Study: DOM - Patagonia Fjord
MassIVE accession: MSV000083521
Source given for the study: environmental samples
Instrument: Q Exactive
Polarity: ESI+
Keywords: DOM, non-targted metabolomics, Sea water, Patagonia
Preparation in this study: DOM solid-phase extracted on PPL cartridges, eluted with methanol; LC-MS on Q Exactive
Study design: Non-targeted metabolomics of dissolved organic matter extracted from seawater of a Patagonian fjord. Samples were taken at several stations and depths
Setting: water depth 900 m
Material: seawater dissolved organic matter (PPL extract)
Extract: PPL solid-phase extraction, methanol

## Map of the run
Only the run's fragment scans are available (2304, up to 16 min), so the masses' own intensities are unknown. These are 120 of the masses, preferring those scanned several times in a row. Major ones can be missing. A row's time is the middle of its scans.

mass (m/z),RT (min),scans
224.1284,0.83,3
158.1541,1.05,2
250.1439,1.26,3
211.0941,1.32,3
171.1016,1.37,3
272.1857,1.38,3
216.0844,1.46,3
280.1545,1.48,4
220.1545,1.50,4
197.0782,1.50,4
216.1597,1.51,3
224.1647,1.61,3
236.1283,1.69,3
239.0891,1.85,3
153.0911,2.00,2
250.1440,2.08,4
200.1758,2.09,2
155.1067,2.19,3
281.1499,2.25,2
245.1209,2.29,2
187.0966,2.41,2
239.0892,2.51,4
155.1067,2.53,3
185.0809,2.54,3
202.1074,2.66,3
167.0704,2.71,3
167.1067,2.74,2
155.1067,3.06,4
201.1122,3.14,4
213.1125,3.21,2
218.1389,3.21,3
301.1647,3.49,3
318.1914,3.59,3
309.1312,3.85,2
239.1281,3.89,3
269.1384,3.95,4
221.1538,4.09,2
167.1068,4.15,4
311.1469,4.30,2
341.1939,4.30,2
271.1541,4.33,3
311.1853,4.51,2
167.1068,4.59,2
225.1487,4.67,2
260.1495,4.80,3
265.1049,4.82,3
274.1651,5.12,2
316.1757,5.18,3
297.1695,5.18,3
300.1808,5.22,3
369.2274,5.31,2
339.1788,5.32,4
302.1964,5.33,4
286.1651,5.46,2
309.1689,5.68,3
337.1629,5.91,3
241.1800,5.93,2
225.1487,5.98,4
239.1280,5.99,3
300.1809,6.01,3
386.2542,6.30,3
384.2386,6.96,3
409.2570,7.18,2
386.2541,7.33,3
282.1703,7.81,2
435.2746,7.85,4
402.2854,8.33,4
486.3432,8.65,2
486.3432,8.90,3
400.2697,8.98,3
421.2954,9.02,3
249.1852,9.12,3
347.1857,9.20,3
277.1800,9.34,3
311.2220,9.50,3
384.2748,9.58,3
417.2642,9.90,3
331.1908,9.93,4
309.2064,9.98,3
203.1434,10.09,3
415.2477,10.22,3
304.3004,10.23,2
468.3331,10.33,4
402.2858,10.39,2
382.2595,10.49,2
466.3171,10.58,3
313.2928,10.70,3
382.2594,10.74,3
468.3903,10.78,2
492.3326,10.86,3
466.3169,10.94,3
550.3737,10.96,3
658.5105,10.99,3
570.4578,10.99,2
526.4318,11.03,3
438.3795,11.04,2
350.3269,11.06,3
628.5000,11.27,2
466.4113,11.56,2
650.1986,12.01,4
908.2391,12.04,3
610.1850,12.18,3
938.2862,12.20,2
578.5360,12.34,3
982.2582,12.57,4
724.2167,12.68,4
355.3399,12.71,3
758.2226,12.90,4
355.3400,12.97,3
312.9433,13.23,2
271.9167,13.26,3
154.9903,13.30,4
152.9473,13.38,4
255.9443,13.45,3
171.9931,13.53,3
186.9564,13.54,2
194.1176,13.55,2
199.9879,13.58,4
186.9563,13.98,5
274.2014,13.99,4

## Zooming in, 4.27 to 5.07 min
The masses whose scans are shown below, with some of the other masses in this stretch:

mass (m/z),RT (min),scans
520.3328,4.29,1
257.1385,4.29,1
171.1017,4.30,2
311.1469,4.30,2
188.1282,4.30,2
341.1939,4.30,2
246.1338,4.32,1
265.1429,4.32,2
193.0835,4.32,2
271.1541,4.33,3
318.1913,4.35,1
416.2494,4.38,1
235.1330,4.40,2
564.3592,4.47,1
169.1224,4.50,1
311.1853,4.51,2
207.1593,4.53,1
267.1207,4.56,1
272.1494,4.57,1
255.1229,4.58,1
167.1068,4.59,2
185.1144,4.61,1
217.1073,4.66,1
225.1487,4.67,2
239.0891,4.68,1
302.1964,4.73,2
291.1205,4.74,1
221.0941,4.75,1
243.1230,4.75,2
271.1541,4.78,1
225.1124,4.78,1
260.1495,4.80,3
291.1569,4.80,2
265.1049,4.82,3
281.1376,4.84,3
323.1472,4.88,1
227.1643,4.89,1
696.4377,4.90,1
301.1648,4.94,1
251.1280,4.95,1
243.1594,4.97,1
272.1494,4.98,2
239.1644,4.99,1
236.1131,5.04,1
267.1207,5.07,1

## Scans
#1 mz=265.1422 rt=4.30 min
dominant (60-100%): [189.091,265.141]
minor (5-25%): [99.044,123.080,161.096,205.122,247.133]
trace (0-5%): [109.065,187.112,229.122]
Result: Small ions: 99.044 C5H7O2+. Formula: undetermined. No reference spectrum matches.

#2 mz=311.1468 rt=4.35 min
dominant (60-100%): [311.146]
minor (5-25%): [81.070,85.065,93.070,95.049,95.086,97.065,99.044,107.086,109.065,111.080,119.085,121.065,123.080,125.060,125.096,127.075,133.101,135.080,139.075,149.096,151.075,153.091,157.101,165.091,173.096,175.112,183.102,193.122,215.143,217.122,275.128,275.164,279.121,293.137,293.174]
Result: C14H24NaO6+; most likely C14H24O6 as [M+Na]+. No structure assigned. This scan alone may not settle the call.
Chance of each structure for C14H24O6 [M+Na]+: 3,10-dihydroxy-4,9-dimethyldodec-6-enedioic acid, CC(CC=CCC(C)C(O)CC(=O)O)C(O)CC(=O)O 24%; other 76%
Fragment ions: 311.146 = C14H24NaO6+ precursor; 279.121 = C13H20NaO5+ loss of CH4O; 217.122 = C14H17O2+; 193.122 = C12H17O2+; 183.102 = C10H15O3+; 175.112 = C12H15O+; 173.096 = C12H13O+; 165.091 = C10H13O2+; 157.101 = C12H13+; 153.091 = C9H13O2+; 151.075 = C9H11O2+; 139.075 = C8H11O2+; 127.075 = C7H11O2+; 125.060 = C7H9O2+; 119.085 = C9H11+; 111.080 = C7H11O+; 109.065 = C7H9O+; 107.086 = C8H11+; 99.044 = C5H7O2+; 97.065 = C6H9O+; 95.086 = C7H11+; 95.049 = C6H7O+; 93.070 = C7H9+; 85.065 = C5H9O+; 81.070 = C6H9+

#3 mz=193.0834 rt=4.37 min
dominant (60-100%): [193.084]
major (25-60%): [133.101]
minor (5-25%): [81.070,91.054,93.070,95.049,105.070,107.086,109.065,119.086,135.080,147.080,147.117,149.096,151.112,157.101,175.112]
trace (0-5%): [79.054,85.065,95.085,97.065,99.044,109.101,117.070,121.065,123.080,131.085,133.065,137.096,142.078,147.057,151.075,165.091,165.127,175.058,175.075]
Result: Best ion formula, uncertain: C9H14NaO3+.
Fragment ions: 193.084 = C9H14NaO3+ precursor; 151.075 = C9H11O2+; 133.065 = C9H9O+; 119.086 = C9H11+; 117.070 = C9H9+; 109.101 = C8H13+ loss of CHNaO3; 109.065 = C7H9O+ loss of C2H5NaO2; 107.086 = C8H11+ loss of CH3NaO3; 105.070 = C8H9+; 99.044 = C5H7O2+ loss of C4H7NaO; 97.065 = C6H9O+ loss of C3H5NaO2; 95.085 = C7H11+ loss of C2H3NaO3; 95.049 = C6H7O+ loss of C3H7NaO2; 93.070 = C7H9+; 91.054 = C7H7+; 85.065 = C5H9O+; 81.070 = C6H9+; 79.054 = C6H7+

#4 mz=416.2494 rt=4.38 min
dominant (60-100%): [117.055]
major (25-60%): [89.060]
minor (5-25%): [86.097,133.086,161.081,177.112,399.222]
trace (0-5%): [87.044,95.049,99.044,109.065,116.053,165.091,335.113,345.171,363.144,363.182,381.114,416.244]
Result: [M+NH4]+ of C17H34O10; a weak lead is COC(=O)COCCOCCOCCOCCOCCOCCOCCO or something close to it. Likely class: Carboxylic acids and derivatives.
Chance of each structure for C17H34O10 [M+NH4]+: COC(=O)COCCOCCOCCOCCOCCOCCOCCO 38%; other 62%
Fragment ions: 399.222 = C17H35O10+ loss of NH3; 177.112 = C8H17O4+; 161.081 = C7H13O4+; 117.055 = C5H9O3+; 109.065 = C7H9O+; 99.044 = C5H7O2+; 89.060 = C4H9O2+

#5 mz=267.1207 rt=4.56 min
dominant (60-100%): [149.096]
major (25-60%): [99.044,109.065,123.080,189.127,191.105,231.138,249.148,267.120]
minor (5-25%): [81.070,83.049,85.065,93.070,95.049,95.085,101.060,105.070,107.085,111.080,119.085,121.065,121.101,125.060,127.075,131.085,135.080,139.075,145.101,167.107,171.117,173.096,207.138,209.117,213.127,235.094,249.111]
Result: C12H20NaO5+; most likely C12H20O5 as [M+Na]+. No structure assigned.
Fragment ions: 267.120 = C12H20NaO5+ precursor; 249.111 = C12H18NaO4+ loss of H2O; 235.094 = C11H16NaO4+ loss of CH4O; 209.117 = C12H17O3+; 191.105 = C10H16NaO2+ loss of C2H4O3; 173.096 = C12H13O+; 167.107 = C10H15O2+; 139.075 = C8H11O2+; 131.085 = C10H11+; 127.075 = C7H11O2+; 125.060 = C7H9O2+; 119.085 = C9H11+; 111.080 = C7H11O+; 109.065 = C7H9O+; 107.085 = C8H11+; 105.070 = C8H9+; 101.060 = C5H9O2+; 99.044 = C5H7O2+; 95.085 = C7H11+; 95.049 = C6H7O+; 93.070 = C7H9+; 85.065 = C5H9O+; 83.049 = C5H7O+; 81.070 = C6H9+

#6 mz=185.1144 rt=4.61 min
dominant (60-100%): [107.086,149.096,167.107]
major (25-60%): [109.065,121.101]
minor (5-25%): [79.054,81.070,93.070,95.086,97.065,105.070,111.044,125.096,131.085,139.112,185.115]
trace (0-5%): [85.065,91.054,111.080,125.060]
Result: Best ion formula, uncertain: C8H18NaO3+. This ion alone may not settle the call.

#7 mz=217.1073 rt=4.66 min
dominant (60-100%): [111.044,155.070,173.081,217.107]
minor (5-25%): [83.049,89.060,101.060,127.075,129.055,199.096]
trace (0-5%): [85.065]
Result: [M+H]+ of C10H16O5; best candidate, uncertain: Lactone G (AA-DEG), O=C1CCCCC(=O)OCCOCCO1.
Chance of each structure for C10H16O5 [M+H]+: Lactone G (AA-DEG), O=C1CCCCC(=O)OCCOCCO1 62%; other 38%
Fragment ions: 217.107 = C10H17O5+ precursor; 199.096 = C10H15O4+ loss of H2O; 173.081 = C8H13O4+ loss of C2H4O; 155.070 = C8H11O3+ loss of C2H6O2; 129.055 = C6H9O3+ loss of C4H8O2; 127.075 = C7H11O2+ loss of C3H6O3; 111.044 = C6H7O2+; 101.060 = C5H9O2+; 89.060 = C4H9O2+; 83.049 = C5H7O+

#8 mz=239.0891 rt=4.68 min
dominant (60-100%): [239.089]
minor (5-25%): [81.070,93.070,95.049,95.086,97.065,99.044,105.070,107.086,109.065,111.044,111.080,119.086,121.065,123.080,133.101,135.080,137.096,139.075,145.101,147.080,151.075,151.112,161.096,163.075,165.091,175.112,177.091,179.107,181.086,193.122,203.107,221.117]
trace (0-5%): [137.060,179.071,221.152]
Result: Comes out with scan 7, and together they fit one molecule, C10H16O5, as [M+H]+ there and [M+Na]+ here. The ion is then C10H16NaO5+.
Fragment ions: 239.089 = C10H16NaO5+ precursor; 181.086 = C10H13O3+; 179.071 = C10H11O3+; 165.091 = C10H13O2+; 163.075 = C10H11O2+; 151.075 = C9H11O2+; 147.080 = C10H11O+; 139.075 = C8H11O2+; 137.096 = C9H13O+; 137.060 = C8H9O2+; 119.086 = C9H11+; 111.080 = C7H11O+; 111.044 = C6H7O2+; 109.065 = C7H9O+; 107.086 = C8H11+; 105.070 = C8H9+; 99.044 = C5H7O2+; 97.065 = C6H9O+; 95.086 = C7H11+; 95.049 = C6H7O+; 93.070 = C7H9+; 81.070 = C6H9+

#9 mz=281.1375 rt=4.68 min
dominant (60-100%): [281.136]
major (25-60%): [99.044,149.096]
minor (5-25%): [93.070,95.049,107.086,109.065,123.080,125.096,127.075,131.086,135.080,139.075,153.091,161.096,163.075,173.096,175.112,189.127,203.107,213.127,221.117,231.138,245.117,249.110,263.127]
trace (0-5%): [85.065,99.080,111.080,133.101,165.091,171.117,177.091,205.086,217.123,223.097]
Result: Precursor loses H2O to 263.127, 2 H2O to 245.117, C2H4O2 to 221.117. Small ions: 171.117 C13H15+, 131.086 C10H11+, 127.075 C7H11O2+, 111.080 C7H11O+, 109.065 C7H9O+, 107.086 C8H11+, 99.080 C6H11O+, 99.044 C5H7O2+, 95.049 C6H7O+, 93.070 C7H9+, 85.065 C5H9O+. Formula: undetermined. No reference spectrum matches.

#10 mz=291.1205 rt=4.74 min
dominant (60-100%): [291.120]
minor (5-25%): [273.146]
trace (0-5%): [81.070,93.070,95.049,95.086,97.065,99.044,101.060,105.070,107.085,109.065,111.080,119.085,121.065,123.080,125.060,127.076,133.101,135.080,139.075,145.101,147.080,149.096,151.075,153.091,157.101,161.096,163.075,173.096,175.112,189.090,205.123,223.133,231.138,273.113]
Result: Best ion formula, uncertain: C14H20NaO5+.

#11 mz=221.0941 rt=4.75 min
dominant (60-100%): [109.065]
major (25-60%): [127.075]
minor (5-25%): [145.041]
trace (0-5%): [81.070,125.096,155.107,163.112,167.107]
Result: Small ions: 127.075 C7H11O2+. Candidate ion formulas, none certain: C9H18O4P+, score 0.42. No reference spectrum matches.

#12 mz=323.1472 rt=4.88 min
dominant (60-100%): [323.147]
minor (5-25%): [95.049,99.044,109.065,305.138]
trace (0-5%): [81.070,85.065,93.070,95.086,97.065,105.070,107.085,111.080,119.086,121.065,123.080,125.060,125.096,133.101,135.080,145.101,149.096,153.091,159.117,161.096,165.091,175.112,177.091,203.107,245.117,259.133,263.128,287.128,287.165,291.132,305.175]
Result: C15H24NaO6+; most likely C15H24O6 as [M+Na]+. No structure assigned.
Fragment ions: 323.147 = C15H24NaO6+ precursor; 263.128 = C15H19O4+; 245.117 = C15H17O3+; 203.107 = C13H15O2+; 177.091 = C11H13O2+; 175.112 = C12H15O+; 165.091 = C10H13O2+; 161.096 = C11H13O+; 159.117 = C12H15+; 153.091 = C9H13O2+; 125.060 = C7H9O2+; 119.086 = C9H11+; 111.080 = C7H11O+; 109.065 = C7H9O+; 107.085 = C8H11+; 105.070 = C8H9+; 99.044 = C5H7O2+; 97.065 = C6H9O+; 95.086 = C7H11+; 95.049 = C6H7O+; 93.070 = C7H9+; 85.065 = C5H9O+; 81.070 = C6H9+

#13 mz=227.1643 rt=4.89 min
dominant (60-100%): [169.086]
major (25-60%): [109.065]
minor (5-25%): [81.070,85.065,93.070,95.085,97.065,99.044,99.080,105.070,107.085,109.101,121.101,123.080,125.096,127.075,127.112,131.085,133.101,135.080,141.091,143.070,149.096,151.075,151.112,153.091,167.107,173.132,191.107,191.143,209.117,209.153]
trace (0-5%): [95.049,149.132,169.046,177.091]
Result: Ion formula C13H23O3+; adduct and structure open.
Fragment ions: 209.153 = C13H21O2+ loss of H2O; 191.143 = C13H19O+ loss of 2 H2O; 173.132 = C13H17+ loss of 3 H2O; 169.086 = C9H13O3+ loss of C4H10; 167.107 = C10H15O2+ loss of C3H8O; 153.091 = C9H13O2+ loss of C4H10O; 151.112 = C10H15O+ loss of C3H8O2; 149.132 = C11H17+ loss of C2H6O3; 143.070 = C7H11O3+ loss of C6H12; 141.091 = C8H13O2+ loss of C5H10O; 131.085 = C10H11+; 127.112 = C8H15O+; 127.075 = C7H11O2+; 109.101 = C8H13+; 109.065 = C7H9O+; 107.085 = C8H11+; 105.070 = C8H9+; 99.080 = C6H11O+; 99.044 = C5H7O2+; 97.065 = C6H9O+; 95.085 = C7H11+; 95.049 = C6H7O+; 93.070 = C7H9+; 85.065 = C5H9O+; 81.070 = C6H9+

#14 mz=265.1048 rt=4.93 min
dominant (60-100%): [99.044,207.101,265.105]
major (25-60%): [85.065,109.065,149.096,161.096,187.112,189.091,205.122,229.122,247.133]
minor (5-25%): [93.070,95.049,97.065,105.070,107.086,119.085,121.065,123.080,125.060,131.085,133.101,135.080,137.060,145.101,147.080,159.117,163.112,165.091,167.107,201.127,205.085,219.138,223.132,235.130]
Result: C12H18NaO5+; most likely C12H18O5 as [M+Na]+. No structure assigned.
Fragment ions: 265.105 = C12H18NaO5+ precursor; 207.101 = C12H15O3+; 189.091 = C12H13O2+; 167.107 = C10H15O2+ loss of C2H3NaO3; 165.091 = C10H13O2+; 163.112 = C11H15O+; 161.096 = C11H13O+; 147.080 = C10H11O+; 137.060 = C8H9O2+; 131.085 = C10H11+; 125.060 = C7H9O2+; 119.085 = C9H11+; 109.065 = C7H9O+; 107.086 = C8H11+; 105.070 = C8H9+; 99.044 = C5H7O2+; 97.065 = C6H9O+; 95.049 = C6H7O+; 93.070 = C7H9+; 85.065 = C5H9O+

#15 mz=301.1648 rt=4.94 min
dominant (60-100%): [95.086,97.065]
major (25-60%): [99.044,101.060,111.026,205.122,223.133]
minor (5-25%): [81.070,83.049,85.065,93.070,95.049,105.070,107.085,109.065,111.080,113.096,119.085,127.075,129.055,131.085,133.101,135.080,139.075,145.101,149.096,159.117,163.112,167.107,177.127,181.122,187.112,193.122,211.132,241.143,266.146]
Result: Appears at about the same time as scan 12, and the two masses fit one molecule, C15H24O6, as [M+Na]+ there and [M+H]+ here. So this ion is probably C15H25O6+.
Fragment ions: 241.143 = C13H21O4+ loss of C2H4O2; 223.133 = C13H19O3+ loss of C2H6O3; 211.132 = C12H19O3+ loss of C3H6O3; 205.122 = C13H17O2+; 193.122 = C12H17O2+; 187.112 = C13H15O+; 181.122 = C11H17O2+; 177.127 = C12H17O+; 167.107 = C10H15O2+; 163.112 = C11H15O+; 159.117 = C12H15+; 139.075 = C8H11O2+; 131.085 = C10H11+; 129.055 = C6H9O3+; 127.075 = C7H11O2+; 119.085 = C9H11+; 113.096 = C7H13O+; 111.080 = C7H11O+; 109.065 = C7H9O+; 107.085 = C8H11+; 105.070 = C8H9+; 101.060 = C5H9O2+; 99.044 = C5H7O2+; 97.065 = C6H9O+; 95.086 = C7H11+; 95.049 = C6H7O+; 93.070 = C7H9+; 85.065 = C5H9O+; 83.049 = C5H7O+; 81.070 = C6H9+

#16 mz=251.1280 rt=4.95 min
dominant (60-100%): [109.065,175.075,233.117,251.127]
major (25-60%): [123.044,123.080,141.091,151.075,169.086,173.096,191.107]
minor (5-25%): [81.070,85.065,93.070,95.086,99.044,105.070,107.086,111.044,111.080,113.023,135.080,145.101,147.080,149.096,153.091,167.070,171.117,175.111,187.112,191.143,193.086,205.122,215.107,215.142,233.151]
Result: Ion formula C14H19O4+; adduct and structure open.
Fragment ions: 251.127 = C14H19O4+ precursor; 233.117 = C14H17O3+ loss of H2O; 215.107 = C14H15O2+ loss of 2 H2O; 205.122 = C13H17O2+ loss of CH2O2; 193.086 = C11H13O3+ loss of C3H6O; 191.107 = C12H15O2+ loss of C2H4O2; 187.112 = C13H15O+ loss of CH2O2 + H2O; 175.111 = C12H15O+ loss of C2H4O3; 175.075 = C11H11O2+ loss of C3H8O2; 173.096 = C12H13O+ loss of C2H6O3; 171.117 = C13H15+ loss of CH4O4; 169.086 = C9H13O3+ loss of C5H6O; 167.070 = C9H11O3+ loss of C5H8O; 153.091 = C9H13O2+ loss of C5H6O2; 151.075 = C9H11O2+; 147.080 = C10H11O+; 141.091 = C8H13O2+; 123.044 = C7H7O2+; 113.023 = C5H5O3+; 111.080 = C7H11O+; 111.044 = C6H7O2+; 109.065 = C7H9O+; 107.086 = C8H11+; 105.070 = C8H9+; 99.044 = C5H7O2+; 95.086 = C7H11+; 93.070 = C7H9+; 85.065 = C5H9O+; 81.070 = C6H9+

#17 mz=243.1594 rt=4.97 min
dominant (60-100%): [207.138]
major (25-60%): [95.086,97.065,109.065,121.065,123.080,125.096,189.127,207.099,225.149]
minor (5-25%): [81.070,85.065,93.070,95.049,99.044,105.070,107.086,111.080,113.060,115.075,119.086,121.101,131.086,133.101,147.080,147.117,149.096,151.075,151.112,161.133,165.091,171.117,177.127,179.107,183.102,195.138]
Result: C13H23O4+; most likely C13H22O4 as [M+H]+. No structure assigned.
Fragment ions: 225.149 = C13H21O3+ loss of H2O; 207.138 = C13H19O2+ loss of 2 H2O; 195.138 = C12H19O2+ loss of CH4O2; 189.127 = C13H17O+ loss of 3 H2O; 183.102 = C10H15O3+ loss of C3H8O; 179.107 = C11H15O2+; 177.127 = C12H17O+; 171.117 = C13H15+; 165.091 = C10H13O2+; 161.133 = C12H17+; 151.112 = C10H15O+ loss of C3H8O3; 147.117 = C11H15+; 147.080 = C10H11O+; 131.086 = C10H11+; 119.086 = C9H11+; 115.075 = C6H11O2+; 113.060 = C6H9O2+; 111.080 = C7H11O+; 109.065 = C7H9O+; 107.086 = C8H11+; 105.070 = C8H9+; 99.044 = C5H7O2+; 97.065 = C6H9O+; 95.086 = C7H11+; 95.049 = C6H7O+; 93.070 = C7H9+; 85.065 = C5H9O+; 81.070 = C6H9+

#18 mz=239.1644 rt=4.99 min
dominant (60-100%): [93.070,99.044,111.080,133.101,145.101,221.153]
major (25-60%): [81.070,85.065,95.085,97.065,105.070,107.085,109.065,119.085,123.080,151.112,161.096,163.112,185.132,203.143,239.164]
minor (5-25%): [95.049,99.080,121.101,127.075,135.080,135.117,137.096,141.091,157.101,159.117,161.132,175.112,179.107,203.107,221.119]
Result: Level 3: related to the [M+H]+ ion of 7-methylidene-10-oxo-4-propan-2-ylundec-5-enoic acid, C=C(C=CC(CCC(=O)O)C(C)C)CCC(C)=O, with -CH2 (-14.0157 Da). Ion C14H23O3+, neutral C14H22O3. The link is tentative.
Fragment ions: 239.164 = C14H23O3+ precursor; 221.153 = C14H21O2+ loss of H2O; 203.143 = C14H19O+ loss of 2 H2O; 185.132 = C14H17+ loss of 3 H2O; 179.107 = C11H15O2+ loss of C3H8O; 175.112 = C12H15O+; 163.112 = C11H15O+ loss of C3H8O2; 161.132 = C12H17+ loss of C2H6O3; 161.096 = C11H13O+; 159.117 = C12H15+; 157.101 = C12H13+; 141.091 = C8H13O2+ loss of C6H10O; 137.096 = C9H13O+; 135.117 = C10H15+; 127.075 = C7H11O2+; 119.085 = C9H11+; 111.080 = C7H11O+; 109.065 = C7H9O+; 107.085 = C8H11+; 105.070 = C8H9+; 99.044 = C5H7O2+; 97.065 = C6H9O+; 95.085 = C7H11+; 95.049 = C6H7O+; 93.070 = C7H9+; 85.065 = C5H9O+; 81.070 = C6H9+

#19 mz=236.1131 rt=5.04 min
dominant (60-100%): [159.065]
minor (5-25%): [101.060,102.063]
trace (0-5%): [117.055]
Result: [M+NH4]+ of C9H14O6, probably triacetin, CC(=O)OCC(COC(C)=O)OC(C)=O.
Chance of each structure for C9H14O6 [M+NH4]+: triacetin, CC(=O)OCC(COC(C)=O)OC(C)=O 73%; 1,1-diacetyloxypropan-2-yl acetate, CC(=O)OC(C)C(OC(C)=O)OC(C)=O 6%; other 21%
Fragment ions: 159.065 = C7H11O4+ loss of C2H7NO2; 101.060 = C5H9O2+

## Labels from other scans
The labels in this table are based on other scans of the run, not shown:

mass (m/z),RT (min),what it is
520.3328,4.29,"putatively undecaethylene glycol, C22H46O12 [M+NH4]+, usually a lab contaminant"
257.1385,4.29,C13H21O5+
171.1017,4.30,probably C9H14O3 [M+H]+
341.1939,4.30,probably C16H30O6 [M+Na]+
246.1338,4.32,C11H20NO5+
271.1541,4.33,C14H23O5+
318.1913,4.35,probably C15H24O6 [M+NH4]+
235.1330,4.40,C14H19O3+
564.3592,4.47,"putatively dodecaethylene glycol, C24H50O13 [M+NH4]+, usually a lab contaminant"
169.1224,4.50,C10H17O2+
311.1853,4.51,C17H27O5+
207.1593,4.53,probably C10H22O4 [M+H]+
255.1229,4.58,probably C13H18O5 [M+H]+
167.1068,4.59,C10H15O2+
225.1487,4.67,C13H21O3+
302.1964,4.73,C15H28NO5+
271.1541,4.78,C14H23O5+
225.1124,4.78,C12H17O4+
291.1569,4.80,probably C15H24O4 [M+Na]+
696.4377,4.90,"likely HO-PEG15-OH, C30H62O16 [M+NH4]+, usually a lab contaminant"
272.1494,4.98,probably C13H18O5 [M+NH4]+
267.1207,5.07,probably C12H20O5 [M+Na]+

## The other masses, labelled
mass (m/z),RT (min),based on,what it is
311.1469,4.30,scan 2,probably C14H24O6 [M+Na]+
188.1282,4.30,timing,probably [M+NH4]+ of the molecule that gives 171.1017 (C9H14O3)
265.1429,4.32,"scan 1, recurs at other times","no label (perhaps background, or a peak's tail)"
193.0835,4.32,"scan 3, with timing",probably [M+Na]+ of the molecule that gives 171.1017 (C9H14O3)
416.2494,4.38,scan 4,"tentatively COC(=O)COCCOCCOCCOCCOCCOCCOCCO or an isomer, C17H34O10 [M+NH4]+, usually a lab contaminant"
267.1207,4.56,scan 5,probably C12H20O5 [M+Na]+
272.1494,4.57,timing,probably [M+NH4]+ of the molecule that gives 255.1229 (C13H18O5)
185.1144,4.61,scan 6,tentatively C8H18NaO3+
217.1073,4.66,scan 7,"tentatively Lactone G (AA-DEG), C10H16O5 [M+H]+, usually a lab contaminant"
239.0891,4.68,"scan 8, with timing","probably [M+Na]+ of the molecule that gives 217.1073 (tentatively Lactone G (AA-DEG)), usually a lab contaminant"
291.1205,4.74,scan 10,tentatively C14H20NaO5+
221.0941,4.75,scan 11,no label
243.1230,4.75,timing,probably [M+H]+ of the molecule that gives 265.1049 (C12H18O5)
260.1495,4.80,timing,probably [M+NH4]+ of the molecule that gives 265.1049 (C12H18O5)
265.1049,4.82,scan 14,probably C12H18O5 [M+Na]+
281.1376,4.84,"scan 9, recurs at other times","no label (perhaps background, or a peak's tail)"
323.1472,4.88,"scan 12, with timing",probably [M+Na]+ of the molecule that gives 301.1648 (C15H24O6)
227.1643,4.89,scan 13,C13H23O3+
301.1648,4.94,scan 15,probably C15H24O6 [M+H]+
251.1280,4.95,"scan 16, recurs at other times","C14H19O4+ (perhaps background, or a peak's tail)"
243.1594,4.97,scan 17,probably C13H22O4 [M+H]+
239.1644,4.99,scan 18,probably C14H22O3 [M+H]+
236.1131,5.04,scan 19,"likely triacetin, C9H14O6 [M+NH4]+"

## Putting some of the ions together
- At 4.30 min, 3 masses probably come from one molecule, C9H14O3: 171.1017 [M+H]+, 193.0835 [M+Na]+ and 188.1282 [M+NH4]+.
- At 4.58 min, 2 masses probably come from one molecule, C13H18O5: 255.1229 [M+H]+ and 272.1494 [M+NH4]+.
- At 4.66 min, 2 masses probably come from one molecule, tentatively Lactone G (AA-DEG) (C10H16O5), usually a lab contaminant: 217.1073 [M+H]+ and 239.0891 [M+Na]+.
- At 4.82 min, 3 masses probably come from one molecule, C12H18O5: 265.1049 [M+Na]+, 243.1230 [M+H]+ and 260.1495 [M+NH4]+.
- At 4.94 min, 2 masses probably come from one molecule, C15H24O6: 301.1648 [M+H]+ and 323.1472 [M+Na]+.